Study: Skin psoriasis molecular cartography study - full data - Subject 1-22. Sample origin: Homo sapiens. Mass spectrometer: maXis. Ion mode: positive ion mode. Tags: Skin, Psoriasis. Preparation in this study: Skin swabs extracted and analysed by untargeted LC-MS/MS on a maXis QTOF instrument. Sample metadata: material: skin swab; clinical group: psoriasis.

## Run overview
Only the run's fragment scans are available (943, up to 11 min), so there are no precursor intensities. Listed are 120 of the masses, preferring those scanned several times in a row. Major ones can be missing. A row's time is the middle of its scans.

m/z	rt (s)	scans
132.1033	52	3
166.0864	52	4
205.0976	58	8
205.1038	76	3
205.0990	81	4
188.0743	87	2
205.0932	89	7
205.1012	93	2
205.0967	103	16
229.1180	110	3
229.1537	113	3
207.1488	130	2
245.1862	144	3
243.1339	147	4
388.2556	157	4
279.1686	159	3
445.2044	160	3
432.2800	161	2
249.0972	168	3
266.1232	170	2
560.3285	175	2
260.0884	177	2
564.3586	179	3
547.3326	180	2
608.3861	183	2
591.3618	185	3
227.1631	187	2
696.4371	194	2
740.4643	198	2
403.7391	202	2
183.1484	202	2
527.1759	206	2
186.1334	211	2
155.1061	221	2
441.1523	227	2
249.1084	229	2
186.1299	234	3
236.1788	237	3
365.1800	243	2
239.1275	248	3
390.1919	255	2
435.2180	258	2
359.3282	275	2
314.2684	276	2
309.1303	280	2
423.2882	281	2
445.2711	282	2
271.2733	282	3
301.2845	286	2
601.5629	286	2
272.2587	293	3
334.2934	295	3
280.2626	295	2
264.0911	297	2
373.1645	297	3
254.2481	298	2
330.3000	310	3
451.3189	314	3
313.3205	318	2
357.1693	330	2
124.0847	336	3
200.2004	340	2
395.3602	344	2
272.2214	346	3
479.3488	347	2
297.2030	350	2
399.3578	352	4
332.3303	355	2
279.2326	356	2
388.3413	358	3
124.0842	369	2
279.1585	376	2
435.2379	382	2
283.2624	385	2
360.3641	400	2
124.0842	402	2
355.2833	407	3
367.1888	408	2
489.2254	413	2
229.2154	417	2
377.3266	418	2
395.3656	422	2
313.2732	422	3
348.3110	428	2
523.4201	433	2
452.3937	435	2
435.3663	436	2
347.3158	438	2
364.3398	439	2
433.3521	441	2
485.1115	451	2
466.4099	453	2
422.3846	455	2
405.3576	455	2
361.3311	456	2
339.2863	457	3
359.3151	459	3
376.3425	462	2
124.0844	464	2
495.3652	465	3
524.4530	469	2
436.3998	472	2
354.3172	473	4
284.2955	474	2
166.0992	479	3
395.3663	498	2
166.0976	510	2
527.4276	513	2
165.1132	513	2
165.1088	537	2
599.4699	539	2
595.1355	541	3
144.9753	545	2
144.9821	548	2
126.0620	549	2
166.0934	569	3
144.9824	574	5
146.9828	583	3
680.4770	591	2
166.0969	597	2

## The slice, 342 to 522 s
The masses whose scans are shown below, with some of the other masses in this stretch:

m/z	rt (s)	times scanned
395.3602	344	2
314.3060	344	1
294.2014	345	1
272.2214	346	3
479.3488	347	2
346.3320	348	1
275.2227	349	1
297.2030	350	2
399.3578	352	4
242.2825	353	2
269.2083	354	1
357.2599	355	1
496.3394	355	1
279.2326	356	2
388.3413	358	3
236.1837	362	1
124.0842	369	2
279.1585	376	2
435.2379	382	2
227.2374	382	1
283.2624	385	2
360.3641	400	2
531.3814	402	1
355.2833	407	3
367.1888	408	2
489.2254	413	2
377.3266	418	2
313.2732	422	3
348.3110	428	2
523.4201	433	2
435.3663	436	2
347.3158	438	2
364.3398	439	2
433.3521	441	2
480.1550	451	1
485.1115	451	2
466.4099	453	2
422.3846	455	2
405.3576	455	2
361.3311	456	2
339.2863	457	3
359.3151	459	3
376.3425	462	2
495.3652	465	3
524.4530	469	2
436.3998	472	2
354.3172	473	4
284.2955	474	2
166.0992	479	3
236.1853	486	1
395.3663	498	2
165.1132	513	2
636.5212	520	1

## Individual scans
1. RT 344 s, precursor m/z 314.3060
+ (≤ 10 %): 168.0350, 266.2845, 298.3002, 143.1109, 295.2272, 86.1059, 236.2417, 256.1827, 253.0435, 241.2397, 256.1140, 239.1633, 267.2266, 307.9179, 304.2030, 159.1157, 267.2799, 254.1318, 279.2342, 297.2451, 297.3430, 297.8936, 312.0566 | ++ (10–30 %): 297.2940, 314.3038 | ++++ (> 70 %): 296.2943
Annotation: The ion is C19H40NO2+. A better scan would help confirm this. (p = 0.94).
Annotated peaks: m/z 266.2845 C18H36N+ (loss of CH4O2); m/z 296.2943 C19H38NO+ (loss of H2O); m/z 314.3038 precursor

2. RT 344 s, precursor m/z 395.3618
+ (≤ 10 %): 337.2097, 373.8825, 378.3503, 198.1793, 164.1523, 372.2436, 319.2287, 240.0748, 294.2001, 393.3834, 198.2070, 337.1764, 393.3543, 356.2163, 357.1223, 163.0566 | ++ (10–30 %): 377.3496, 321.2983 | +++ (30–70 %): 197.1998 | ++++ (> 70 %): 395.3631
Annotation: Tentative composition C24H47N2O2+. A better scan would help confirm this.

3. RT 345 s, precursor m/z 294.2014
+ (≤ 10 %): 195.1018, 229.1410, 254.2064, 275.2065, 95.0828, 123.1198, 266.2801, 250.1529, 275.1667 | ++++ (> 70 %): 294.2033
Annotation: Tentative composition C15H29NNaO3+. This ion alone may not settle the call.

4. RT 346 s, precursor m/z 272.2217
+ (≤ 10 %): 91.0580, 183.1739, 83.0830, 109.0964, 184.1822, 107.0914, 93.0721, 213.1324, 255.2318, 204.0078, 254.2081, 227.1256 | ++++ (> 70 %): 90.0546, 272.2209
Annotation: [M+H]+ of C15H29NO3; a weak lead is N-Dodecanoyl-N-methylglycine, CCCCCCCCCCCC(=O)N(C)CC(=O)O or something close to it. (p = 0.66).
Annotated peaks: m/z 90.0546 C3H8NO2+ (loss of C12H22O); m/z 183.1739 C12H23O+ (loss of C3H7NO2); m/z 272.2209 precursor

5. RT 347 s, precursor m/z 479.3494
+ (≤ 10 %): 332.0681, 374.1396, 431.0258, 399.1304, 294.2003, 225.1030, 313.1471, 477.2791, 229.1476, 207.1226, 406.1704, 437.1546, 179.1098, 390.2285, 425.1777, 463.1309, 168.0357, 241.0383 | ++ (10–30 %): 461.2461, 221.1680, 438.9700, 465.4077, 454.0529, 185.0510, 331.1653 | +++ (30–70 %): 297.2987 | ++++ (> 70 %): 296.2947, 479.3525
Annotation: [M+H]+ of C24H50N2O5S; a weak lead is CCCCCCCCCCCCCCCC(=O)NCCC[N+](C)(C)CC(O)CS(=O)(=O)[O-] or something close to it. A better scan would help confirm this. (p = 0.66).
Annotated peaks: m/z 179.1098 C8H19O2S+; m/z 185.0510 C8H11NO2S+•; m/z 207.1226 C9H19O5+; m/z 221.1680 C10H25N2OS+; m/z 296.2947 C19H38NO+ (loss of C5H13NO4S); m/z 479.3525 precursor

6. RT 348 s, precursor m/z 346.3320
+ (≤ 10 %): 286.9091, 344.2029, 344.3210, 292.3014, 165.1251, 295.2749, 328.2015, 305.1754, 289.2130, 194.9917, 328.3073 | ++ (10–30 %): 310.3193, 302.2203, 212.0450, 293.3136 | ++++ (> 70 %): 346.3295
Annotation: Tentative composition C20H44NO3+. A better scan would help confirm this.

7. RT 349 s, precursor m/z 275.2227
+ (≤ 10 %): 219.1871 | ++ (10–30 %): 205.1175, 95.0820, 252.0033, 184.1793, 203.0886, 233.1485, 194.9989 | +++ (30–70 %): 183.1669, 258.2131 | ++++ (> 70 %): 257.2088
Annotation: The ion is C15H31O4+. A better scan would help confirm this. Some main peaks are unassigned, so the spectrum may be mixed.

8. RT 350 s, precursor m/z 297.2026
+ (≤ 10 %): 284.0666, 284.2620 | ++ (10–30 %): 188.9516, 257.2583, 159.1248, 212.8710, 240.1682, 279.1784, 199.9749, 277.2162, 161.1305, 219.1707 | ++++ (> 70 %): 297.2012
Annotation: The ion is C15H30NaO4+. This ion alone may not settle the call.

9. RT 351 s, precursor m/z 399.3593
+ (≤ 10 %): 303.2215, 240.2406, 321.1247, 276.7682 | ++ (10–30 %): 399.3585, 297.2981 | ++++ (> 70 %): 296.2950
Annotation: Likely pendecamaine, CCCCCCCCCCCCCCCC(=O)NCCC[N+](C)(C)CC(=O)[O-] or a close isomer (C23H46N2O3, [M+H]+). (p = 0.80).
Annotated peaks: m/z 296.2950 C19H38NO+ (loss of C4H9NO2); m/z 399.3585 precursor

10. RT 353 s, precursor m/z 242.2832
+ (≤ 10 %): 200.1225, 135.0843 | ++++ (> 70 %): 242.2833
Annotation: Tentative composition C16H36N+. A better scan would help confirm this.

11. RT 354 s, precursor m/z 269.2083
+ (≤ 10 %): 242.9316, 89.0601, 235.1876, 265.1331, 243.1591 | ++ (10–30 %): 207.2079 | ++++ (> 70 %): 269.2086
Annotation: Tentative composition C14H30NaO3+. This ion alone may not settle the call.

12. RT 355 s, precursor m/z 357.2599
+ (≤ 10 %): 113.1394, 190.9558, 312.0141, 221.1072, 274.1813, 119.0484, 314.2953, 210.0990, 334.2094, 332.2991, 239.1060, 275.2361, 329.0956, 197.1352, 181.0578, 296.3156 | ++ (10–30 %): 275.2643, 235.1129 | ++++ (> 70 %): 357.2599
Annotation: The ion is C18H38NaO5+. This ion alone may not settle the call.

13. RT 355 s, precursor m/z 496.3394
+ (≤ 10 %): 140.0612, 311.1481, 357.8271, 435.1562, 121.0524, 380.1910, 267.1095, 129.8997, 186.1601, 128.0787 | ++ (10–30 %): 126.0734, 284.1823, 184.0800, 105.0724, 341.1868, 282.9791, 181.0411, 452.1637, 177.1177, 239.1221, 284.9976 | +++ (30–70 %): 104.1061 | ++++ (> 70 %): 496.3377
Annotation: The ion is C24H51NO7P+. A better scan would help confirm this.

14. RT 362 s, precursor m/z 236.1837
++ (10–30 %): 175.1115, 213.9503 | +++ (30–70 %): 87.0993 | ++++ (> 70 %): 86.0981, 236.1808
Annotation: Tentative composition C14H23N2O+. What was isolated is the M+1 isotope of that ion.

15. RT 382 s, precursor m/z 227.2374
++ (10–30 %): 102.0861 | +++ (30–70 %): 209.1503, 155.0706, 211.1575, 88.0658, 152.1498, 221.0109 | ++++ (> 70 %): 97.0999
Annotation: Tentative composition C15H31O+. A better scan would help confirm this. Some main peaks are unassigned, so the spectrum may be mixed.

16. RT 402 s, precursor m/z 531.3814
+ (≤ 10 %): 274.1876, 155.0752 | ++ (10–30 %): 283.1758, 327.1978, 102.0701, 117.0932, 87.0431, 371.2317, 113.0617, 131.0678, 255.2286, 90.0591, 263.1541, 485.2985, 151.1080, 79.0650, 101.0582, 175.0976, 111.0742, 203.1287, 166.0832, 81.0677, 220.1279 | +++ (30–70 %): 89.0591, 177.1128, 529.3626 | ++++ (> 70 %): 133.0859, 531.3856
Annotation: Small ions: 89.0591 C4H9O2+, 87.0431 C4H7O2+.

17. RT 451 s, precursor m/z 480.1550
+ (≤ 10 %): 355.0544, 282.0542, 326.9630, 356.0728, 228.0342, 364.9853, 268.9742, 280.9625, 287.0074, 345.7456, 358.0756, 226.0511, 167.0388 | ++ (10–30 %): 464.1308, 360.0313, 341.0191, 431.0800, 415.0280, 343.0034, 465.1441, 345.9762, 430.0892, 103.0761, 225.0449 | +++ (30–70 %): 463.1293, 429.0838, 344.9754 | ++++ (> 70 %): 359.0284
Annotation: Neutral losses: NH3 to 463.1293. Small ions: 103.0761 C5H11O2+.

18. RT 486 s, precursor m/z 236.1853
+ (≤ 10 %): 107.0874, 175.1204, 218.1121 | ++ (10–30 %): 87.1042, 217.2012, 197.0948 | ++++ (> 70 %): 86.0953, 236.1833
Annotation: Likely formula C14H22N2O ([M+H]+, ion C14H23N2O+). What was isolated is the M+1 isotope of that ion. (p = 0.73)

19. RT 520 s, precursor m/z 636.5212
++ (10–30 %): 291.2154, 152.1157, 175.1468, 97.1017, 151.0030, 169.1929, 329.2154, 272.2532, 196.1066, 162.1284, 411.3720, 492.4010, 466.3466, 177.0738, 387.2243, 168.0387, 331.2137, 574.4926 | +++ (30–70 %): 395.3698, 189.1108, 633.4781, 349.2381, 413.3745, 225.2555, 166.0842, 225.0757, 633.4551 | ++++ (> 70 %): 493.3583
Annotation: Small ions: 162.1284 C11H16N+, 97.1017 C7H13+.

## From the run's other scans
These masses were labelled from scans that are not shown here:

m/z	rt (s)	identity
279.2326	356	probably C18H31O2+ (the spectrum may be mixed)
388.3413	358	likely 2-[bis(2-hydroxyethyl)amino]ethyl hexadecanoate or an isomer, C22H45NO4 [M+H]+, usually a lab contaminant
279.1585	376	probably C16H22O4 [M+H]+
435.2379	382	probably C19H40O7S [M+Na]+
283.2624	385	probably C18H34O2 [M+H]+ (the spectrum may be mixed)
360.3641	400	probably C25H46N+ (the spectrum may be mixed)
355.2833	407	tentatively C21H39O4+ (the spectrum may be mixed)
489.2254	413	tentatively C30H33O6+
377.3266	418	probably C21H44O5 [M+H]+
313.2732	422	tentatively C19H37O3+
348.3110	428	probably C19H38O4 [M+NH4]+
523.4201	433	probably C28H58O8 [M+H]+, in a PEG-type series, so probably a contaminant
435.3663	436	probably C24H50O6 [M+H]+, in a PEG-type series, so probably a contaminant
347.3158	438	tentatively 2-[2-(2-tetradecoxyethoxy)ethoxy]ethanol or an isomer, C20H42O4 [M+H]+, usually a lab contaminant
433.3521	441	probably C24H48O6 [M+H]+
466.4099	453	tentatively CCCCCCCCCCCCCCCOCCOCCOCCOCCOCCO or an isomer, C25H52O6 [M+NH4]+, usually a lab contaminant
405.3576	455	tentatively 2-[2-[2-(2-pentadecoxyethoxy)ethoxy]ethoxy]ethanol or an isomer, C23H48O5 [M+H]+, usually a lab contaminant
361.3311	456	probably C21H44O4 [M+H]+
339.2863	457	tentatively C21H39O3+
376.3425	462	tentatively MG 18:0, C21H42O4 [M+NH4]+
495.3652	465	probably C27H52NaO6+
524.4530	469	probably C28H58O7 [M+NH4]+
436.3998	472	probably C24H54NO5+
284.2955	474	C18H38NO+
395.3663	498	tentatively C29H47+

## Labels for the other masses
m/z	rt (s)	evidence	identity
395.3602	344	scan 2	tentatively C24H47N2O2+
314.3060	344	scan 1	probably C19H40NO2+
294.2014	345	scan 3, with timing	probably [M+Na]+ of the molecule that gives 272.2214 (tentatively N-Dodecanoyl-N-methylglycine or an isomer), usually a lab contaminant
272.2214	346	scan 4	tentatively N-Dodecanoyl-N-methylglycine or an isomer, C15H29NO3 [M+H]+, usually a lab contaminant
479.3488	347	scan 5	tentatively CCCCCCCCCCCCCCCC(=O)NCCC[N+](C)(C)CC(O)CS(=O)(=O)[O-] or an isomer, C24H50N2O5S [M+H]+, usually a lab contaminant
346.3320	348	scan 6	tentatively C20H44NO3+
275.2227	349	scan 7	probably C15H31O4+ (the spectrum may be mixed)
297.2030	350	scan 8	probably C15H30NaO4+
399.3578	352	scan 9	likely pendecamaine or an isomer, C23H46N2O3 [M+H]+, usually a lab contaminant
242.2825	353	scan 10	tentatively C16H36N+
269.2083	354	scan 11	tentatively C14H30NaO3+
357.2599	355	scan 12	probably C18H38NaO5+
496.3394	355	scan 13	probably C24H51NO7P+
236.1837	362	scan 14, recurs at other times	perhaps an isotope peak of C14H23N2O+ (perhaps background, or a peak's tail)
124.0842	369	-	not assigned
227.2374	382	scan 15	tentatively C15H31O+ (the spectrum may be mixed)
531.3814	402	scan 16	not assigned
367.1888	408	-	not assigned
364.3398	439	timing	probably [M+NH4]+ of the molecule that gives 347.3158 (tentatively 2-[2-(2-tetradecoxyethoxy)ethoxy]ethanol or an isomer), usually a lab contaminant
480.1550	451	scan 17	not assigned
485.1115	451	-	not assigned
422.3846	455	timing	probably [M+NH4]+ of the molecule that gives 405.3576 (C23H48O5), usually a lab contaminant
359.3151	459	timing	probably [M+H]+ of the molecule that gives 376.3425 (tentatively MG 18:0)
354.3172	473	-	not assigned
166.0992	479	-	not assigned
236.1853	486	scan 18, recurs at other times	perhaps an isotope peak of C14H23N2O+ (perhaps background, or a peak's tail)
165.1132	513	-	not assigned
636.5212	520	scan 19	not assigned

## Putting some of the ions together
- At 346 s, 2 masses probably come from one molecule, tentatively N-Dodecanoyl-N-methylglycine or an isomer (C15H29NO3), usually a lab contaminant: 272.2214 [M+H]+ and 294.2014 [M+Na]+.
- At 438 s, 2 masses probably come from one molecule, tentatively 2-[2-(2-tetradecoxyethoxy)ethoxy]ethanol or an isomer (C20H42O4), usually a lab contaminant: 347.3158 [M+H]+ and 364.3398 [M+NH4]+.
- At 455 s, 2 masses probably come from one molecule, tentatively 2-[2-[2-(2-pentadecoxyethoxy)ethoxy]ethoxy]ethanol or an isomer (C23H48O5), usually a lab contaminant: 405.3576 [M+H]+ and 422.3846 [M+NH4]+.
- At 462 s, 2 masses probably come from one molecule, tentatively MG 18:0 (C21H42O4): 376.3425 [M+NH4]+ and 359.3151 [M+H]+.